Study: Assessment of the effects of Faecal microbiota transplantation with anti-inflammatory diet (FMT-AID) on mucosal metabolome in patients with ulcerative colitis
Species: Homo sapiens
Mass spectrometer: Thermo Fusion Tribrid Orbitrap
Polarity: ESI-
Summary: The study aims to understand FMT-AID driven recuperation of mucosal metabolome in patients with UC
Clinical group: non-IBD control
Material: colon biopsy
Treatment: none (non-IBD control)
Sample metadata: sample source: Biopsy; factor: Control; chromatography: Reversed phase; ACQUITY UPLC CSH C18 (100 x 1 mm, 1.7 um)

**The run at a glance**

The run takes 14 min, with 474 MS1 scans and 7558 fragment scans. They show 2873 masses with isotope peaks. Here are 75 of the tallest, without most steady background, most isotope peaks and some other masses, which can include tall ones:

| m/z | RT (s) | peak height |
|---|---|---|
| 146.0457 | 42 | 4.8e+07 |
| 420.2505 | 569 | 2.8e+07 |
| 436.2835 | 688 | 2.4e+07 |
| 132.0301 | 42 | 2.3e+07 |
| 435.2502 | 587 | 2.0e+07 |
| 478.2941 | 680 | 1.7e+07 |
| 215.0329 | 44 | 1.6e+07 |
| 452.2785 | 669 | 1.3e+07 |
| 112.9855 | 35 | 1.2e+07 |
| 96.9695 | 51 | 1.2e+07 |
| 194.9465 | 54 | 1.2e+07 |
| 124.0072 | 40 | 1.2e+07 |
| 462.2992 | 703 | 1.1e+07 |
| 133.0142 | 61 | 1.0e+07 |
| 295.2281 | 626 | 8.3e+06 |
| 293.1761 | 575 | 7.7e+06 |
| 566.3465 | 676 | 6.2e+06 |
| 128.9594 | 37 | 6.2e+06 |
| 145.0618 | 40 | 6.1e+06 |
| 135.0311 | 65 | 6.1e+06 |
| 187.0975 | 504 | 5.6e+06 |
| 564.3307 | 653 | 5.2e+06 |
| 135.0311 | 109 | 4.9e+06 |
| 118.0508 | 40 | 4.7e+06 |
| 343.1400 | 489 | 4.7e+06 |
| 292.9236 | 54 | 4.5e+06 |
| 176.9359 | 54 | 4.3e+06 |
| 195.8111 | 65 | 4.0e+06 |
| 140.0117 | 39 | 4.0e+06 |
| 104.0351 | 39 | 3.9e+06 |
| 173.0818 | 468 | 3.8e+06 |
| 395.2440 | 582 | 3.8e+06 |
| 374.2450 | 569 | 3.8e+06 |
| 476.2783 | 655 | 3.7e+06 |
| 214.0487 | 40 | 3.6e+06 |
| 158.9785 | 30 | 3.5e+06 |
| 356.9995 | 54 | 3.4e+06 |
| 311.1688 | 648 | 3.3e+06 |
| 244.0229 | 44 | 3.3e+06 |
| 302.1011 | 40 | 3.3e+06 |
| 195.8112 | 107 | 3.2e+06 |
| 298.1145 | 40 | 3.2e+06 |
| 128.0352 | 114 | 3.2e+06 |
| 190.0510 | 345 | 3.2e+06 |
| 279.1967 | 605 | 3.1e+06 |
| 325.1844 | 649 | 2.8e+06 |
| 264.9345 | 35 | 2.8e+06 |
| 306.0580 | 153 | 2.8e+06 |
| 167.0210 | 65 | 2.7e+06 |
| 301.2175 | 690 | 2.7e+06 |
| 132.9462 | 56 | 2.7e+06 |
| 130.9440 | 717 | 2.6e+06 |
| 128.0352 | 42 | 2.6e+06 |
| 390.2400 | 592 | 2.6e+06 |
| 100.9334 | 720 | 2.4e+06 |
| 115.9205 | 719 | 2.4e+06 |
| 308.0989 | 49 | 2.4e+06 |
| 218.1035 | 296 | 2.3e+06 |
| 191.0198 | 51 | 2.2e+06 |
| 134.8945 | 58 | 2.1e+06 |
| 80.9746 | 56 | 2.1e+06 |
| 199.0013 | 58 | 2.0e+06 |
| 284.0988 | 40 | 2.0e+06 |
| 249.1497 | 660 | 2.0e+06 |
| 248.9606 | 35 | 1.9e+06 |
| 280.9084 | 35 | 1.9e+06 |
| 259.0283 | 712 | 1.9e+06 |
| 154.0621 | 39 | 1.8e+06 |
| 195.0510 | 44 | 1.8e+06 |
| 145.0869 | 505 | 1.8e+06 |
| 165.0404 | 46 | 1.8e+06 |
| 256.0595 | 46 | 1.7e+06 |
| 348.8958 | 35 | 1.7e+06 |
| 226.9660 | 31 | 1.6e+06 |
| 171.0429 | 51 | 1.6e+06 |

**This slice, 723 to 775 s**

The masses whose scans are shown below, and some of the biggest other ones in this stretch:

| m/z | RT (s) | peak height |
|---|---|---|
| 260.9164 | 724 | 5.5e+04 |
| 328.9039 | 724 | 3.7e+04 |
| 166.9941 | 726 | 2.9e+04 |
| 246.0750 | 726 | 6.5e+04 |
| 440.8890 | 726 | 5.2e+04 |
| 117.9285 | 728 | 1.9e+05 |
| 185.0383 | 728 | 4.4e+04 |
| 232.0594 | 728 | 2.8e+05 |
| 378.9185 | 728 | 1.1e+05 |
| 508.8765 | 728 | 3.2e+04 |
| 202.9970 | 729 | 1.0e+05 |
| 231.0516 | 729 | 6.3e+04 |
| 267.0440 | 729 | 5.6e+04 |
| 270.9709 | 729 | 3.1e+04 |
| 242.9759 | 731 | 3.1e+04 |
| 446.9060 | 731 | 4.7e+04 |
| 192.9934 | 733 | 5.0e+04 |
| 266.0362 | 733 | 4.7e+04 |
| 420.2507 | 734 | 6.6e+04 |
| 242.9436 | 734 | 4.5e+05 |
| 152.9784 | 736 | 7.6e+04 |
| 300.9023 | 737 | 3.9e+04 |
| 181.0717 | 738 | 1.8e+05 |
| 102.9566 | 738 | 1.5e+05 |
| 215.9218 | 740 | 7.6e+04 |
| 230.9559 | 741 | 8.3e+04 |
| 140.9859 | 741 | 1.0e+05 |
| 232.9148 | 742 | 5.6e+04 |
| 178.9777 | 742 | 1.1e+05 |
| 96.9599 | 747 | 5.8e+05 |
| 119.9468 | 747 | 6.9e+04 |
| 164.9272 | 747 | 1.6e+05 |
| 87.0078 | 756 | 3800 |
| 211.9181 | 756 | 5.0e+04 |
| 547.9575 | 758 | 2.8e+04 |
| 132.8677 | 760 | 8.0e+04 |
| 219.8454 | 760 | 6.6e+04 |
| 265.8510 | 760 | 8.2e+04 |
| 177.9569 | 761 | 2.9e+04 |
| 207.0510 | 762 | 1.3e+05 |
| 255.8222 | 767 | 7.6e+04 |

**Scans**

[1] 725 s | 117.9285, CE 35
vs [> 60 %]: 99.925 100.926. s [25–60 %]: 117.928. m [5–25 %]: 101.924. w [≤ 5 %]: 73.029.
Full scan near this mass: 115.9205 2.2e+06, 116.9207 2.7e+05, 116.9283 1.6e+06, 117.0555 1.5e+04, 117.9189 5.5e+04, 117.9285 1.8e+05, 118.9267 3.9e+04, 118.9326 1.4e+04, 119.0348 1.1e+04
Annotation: Reads as inorganic or metal-containing ion.

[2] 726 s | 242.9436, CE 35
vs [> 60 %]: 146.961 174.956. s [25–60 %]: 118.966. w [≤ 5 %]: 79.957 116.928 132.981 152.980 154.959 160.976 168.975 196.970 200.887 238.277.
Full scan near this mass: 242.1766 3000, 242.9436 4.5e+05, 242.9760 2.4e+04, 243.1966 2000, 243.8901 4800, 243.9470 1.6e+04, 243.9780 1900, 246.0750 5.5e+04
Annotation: Reads as inorganic or metal-containing ion. This scan alone may not settle the call.

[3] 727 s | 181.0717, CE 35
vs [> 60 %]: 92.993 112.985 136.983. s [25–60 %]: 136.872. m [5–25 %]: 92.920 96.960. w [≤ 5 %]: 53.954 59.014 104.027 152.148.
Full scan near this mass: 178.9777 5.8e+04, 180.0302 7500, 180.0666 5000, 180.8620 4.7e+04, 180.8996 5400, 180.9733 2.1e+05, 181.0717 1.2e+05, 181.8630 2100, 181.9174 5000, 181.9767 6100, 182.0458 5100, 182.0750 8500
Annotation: Tentative composition C6H13O6-. Much of the strong signal is not assigned to this ion. The spectrum may be mixed.

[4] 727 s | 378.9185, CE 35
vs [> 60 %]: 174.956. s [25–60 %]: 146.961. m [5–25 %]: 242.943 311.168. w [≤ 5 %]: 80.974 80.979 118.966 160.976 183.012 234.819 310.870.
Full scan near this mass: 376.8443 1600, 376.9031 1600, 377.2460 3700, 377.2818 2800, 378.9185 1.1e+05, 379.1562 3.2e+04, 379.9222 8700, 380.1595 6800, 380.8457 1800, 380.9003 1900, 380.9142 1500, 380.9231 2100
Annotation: Reads as inorganic or metal-containing ion.

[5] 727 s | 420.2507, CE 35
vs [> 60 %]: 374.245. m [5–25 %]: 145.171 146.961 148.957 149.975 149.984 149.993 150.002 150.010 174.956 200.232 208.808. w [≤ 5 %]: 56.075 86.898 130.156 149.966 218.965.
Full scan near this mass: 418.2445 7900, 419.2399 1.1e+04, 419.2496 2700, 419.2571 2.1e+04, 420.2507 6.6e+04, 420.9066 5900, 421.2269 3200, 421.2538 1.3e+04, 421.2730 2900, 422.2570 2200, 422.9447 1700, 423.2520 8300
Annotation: Tentative composition C22H34N3O5-.
Peak formulas, by exact mass:
- 145.171: C8H21N2-
- 374.245: C21H32N3O3- (CH2O2 lost)

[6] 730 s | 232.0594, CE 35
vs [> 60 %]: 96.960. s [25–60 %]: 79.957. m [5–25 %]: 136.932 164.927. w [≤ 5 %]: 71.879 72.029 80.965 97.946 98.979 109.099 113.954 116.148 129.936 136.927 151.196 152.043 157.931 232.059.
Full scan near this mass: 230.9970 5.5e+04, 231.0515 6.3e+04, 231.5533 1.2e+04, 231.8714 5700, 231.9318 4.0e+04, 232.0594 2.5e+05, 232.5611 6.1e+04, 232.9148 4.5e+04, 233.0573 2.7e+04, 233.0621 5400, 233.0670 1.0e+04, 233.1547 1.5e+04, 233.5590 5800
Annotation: Reads as multiply charged ion. This ion alone may not settle the call.

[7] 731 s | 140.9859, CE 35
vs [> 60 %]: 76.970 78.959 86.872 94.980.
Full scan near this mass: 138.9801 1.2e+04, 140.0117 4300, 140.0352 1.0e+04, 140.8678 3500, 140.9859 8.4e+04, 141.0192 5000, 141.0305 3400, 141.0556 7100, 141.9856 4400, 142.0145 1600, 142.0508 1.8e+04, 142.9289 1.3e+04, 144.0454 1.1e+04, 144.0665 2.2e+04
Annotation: Reads as inorganic or metal-containing ion.

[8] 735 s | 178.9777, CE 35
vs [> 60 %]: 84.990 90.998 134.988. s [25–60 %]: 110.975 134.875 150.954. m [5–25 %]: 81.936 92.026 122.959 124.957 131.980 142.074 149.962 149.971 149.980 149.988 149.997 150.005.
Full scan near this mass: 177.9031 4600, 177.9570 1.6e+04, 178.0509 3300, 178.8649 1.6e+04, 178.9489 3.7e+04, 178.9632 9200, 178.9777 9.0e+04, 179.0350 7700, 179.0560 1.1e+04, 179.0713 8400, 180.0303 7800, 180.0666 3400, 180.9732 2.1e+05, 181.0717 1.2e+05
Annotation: Reads as inorganic or metal-containing ion. The spectrum may be mixed.

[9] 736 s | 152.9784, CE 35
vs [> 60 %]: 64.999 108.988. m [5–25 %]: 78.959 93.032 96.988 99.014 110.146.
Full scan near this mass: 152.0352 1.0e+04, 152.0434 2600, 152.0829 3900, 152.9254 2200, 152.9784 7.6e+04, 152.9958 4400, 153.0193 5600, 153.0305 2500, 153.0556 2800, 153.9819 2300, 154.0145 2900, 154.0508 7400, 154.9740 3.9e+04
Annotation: Reads as inorganic or metal-containing ion. This scan alone may not settle the call.

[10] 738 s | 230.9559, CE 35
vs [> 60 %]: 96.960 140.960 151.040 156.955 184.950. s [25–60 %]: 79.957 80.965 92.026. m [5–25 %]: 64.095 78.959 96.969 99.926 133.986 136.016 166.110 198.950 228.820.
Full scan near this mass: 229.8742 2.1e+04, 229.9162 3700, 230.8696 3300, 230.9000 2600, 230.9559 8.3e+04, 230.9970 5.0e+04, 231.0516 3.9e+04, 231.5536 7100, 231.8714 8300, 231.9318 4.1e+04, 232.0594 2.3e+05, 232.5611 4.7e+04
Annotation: Reads as inorganic or metal-containing ion. The spectrum may be mixed.

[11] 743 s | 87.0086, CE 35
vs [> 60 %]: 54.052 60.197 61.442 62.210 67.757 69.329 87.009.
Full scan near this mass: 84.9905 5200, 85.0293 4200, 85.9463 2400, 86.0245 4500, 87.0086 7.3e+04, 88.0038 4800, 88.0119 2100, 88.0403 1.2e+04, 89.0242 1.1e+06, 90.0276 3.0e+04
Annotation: Composition C3H3O3-; not identified further. May be an in-source fragment. Much of the strong signal is not assigned to this ion.

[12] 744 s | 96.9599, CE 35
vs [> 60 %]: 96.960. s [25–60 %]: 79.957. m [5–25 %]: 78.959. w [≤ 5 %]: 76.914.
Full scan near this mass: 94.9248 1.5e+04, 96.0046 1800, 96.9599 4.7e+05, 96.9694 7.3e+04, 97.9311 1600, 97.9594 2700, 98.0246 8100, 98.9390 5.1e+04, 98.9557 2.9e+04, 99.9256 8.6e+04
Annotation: Composition HO4S-; not identified further. May be an in-source fragment.

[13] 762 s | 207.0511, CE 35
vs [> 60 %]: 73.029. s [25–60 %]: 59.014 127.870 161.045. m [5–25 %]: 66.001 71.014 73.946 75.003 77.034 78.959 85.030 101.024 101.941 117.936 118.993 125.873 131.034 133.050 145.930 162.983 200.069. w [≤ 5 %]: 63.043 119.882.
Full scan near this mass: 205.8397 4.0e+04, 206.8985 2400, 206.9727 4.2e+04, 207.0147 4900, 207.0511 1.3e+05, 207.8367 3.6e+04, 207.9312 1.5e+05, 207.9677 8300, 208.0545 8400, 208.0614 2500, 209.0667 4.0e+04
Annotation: Composition C7H11O7-; not identified further.
Peak formulas, by exact mass:
- 59.014: C2H3O2-
- 71.014: C3H3O2-
- 73.029: C3H5O2-
- 85.030: C4H5O2-
- 101.024: C4H5O3-
- 131.034: C5H7O4- (C2H4O3 lost)
- 133.050: C5H9O4- (C2H2O3 lost)
- 161.045: C6H9O5- (CH2O2 lost)

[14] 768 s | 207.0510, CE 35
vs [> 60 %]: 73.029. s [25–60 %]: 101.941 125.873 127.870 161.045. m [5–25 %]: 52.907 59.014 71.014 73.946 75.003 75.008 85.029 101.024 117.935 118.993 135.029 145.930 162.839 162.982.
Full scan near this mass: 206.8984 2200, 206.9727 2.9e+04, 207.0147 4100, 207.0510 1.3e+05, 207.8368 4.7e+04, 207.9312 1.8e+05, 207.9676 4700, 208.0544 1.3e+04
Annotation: Composition C7H11O7-; not identified further.
Peak formulas, by exact mass:
- 59.014: C2H3O2-
- 71.014: C3H3O2-
- 73.029: C3H5O2-
- 75.008: C2H3O3-
- 85.029: C4H5O2-
- 101.024: C4H5O3-
- 135.029: C4H7O5- (C3H4O2 lost)
- 161.045: C6H9O5- (CH2O2 lost)

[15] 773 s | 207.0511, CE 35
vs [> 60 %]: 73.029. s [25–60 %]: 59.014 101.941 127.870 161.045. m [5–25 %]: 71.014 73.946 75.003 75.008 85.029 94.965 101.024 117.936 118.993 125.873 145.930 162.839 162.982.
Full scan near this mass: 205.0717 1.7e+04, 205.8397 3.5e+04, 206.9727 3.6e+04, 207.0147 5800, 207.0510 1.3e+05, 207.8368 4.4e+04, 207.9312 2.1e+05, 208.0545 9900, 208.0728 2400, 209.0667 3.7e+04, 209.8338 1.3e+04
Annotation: Composition C7H11O7-; not identified further.
Peak formulas, by exact mass:
- 59.014: C2H3O2-
- 71.014: C3H3O2-
- 73.029: C3H5O2-
- 75.008: C2H3O3-
- 85.029: C4H5O2-
- 101.024: C4H5O3-
- 161.045: C6H9O5- (CH2O2 lost)

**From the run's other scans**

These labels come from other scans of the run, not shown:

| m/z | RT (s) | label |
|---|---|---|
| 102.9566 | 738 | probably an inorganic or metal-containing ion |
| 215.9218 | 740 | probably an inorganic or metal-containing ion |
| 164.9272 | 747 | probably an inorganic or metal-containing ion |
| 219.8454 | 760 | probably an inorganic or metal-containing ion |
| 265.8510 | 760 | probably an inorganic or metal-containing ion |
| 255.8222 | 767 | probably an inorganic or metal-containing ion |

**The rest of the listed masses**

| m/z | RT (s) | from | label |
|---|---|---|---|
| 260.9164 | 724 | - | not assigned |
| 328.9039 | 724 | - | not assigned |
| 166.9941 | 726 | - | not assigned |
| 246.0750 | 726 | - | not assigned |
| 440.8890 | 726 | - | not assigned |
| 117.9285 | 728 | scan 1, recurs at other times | probably an inorganic or metal-containing ion (perhaps background, or a peak's tail) |
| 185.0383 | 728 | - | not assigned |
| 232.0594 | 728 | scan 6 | probably a multiply charged ion |
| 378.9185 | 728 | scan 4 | probably an inorganic or metal-containing ion |
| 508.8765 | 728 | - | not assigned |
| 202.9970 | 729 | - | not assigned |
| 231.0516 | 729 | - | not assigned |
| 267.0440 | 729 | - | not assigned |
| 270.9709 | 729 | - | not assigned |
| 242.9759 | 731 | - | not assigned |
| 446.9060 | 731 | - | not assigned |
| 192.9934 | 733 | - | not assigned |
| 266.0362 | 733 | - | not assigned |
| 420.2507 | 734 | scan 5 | tentatively C22H34N3O5- |
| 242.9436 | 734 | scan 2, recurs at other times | probably an inorganic or metal-containing ion (perhaps background, or a peak's tail) |
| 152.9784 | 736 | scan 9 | probably an inorganic or metal-containing ion |
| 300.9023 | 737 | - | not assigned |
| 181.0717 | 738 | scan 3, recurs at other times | tentatively C6H13O6- (the spectrum may be mixed) (perhaps background, or a peak's tail) |
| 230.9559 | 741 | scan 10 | probably an inorganic or metal-containing ion |
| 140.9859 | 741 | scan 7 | probably an inorganic or metal-containing ion |
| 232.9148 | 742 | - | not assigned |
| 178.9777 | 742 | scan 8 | probably an inorganic or metal-containing ion |
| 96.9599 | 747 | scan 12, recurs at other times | probably HO4S- (perhaps background, or a peak's tail) |
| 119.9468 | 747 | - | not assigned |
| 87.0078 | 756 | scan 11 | probably C3H3O3- (the spectrum may be mixed) |
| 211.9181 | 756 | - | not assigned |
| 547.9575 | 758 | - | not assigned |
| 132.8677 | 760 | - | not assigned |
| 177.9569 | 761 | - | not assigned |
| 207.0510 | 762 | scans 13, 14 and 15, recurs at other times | C7H11O7- (perhaps background, or a peak's tail) |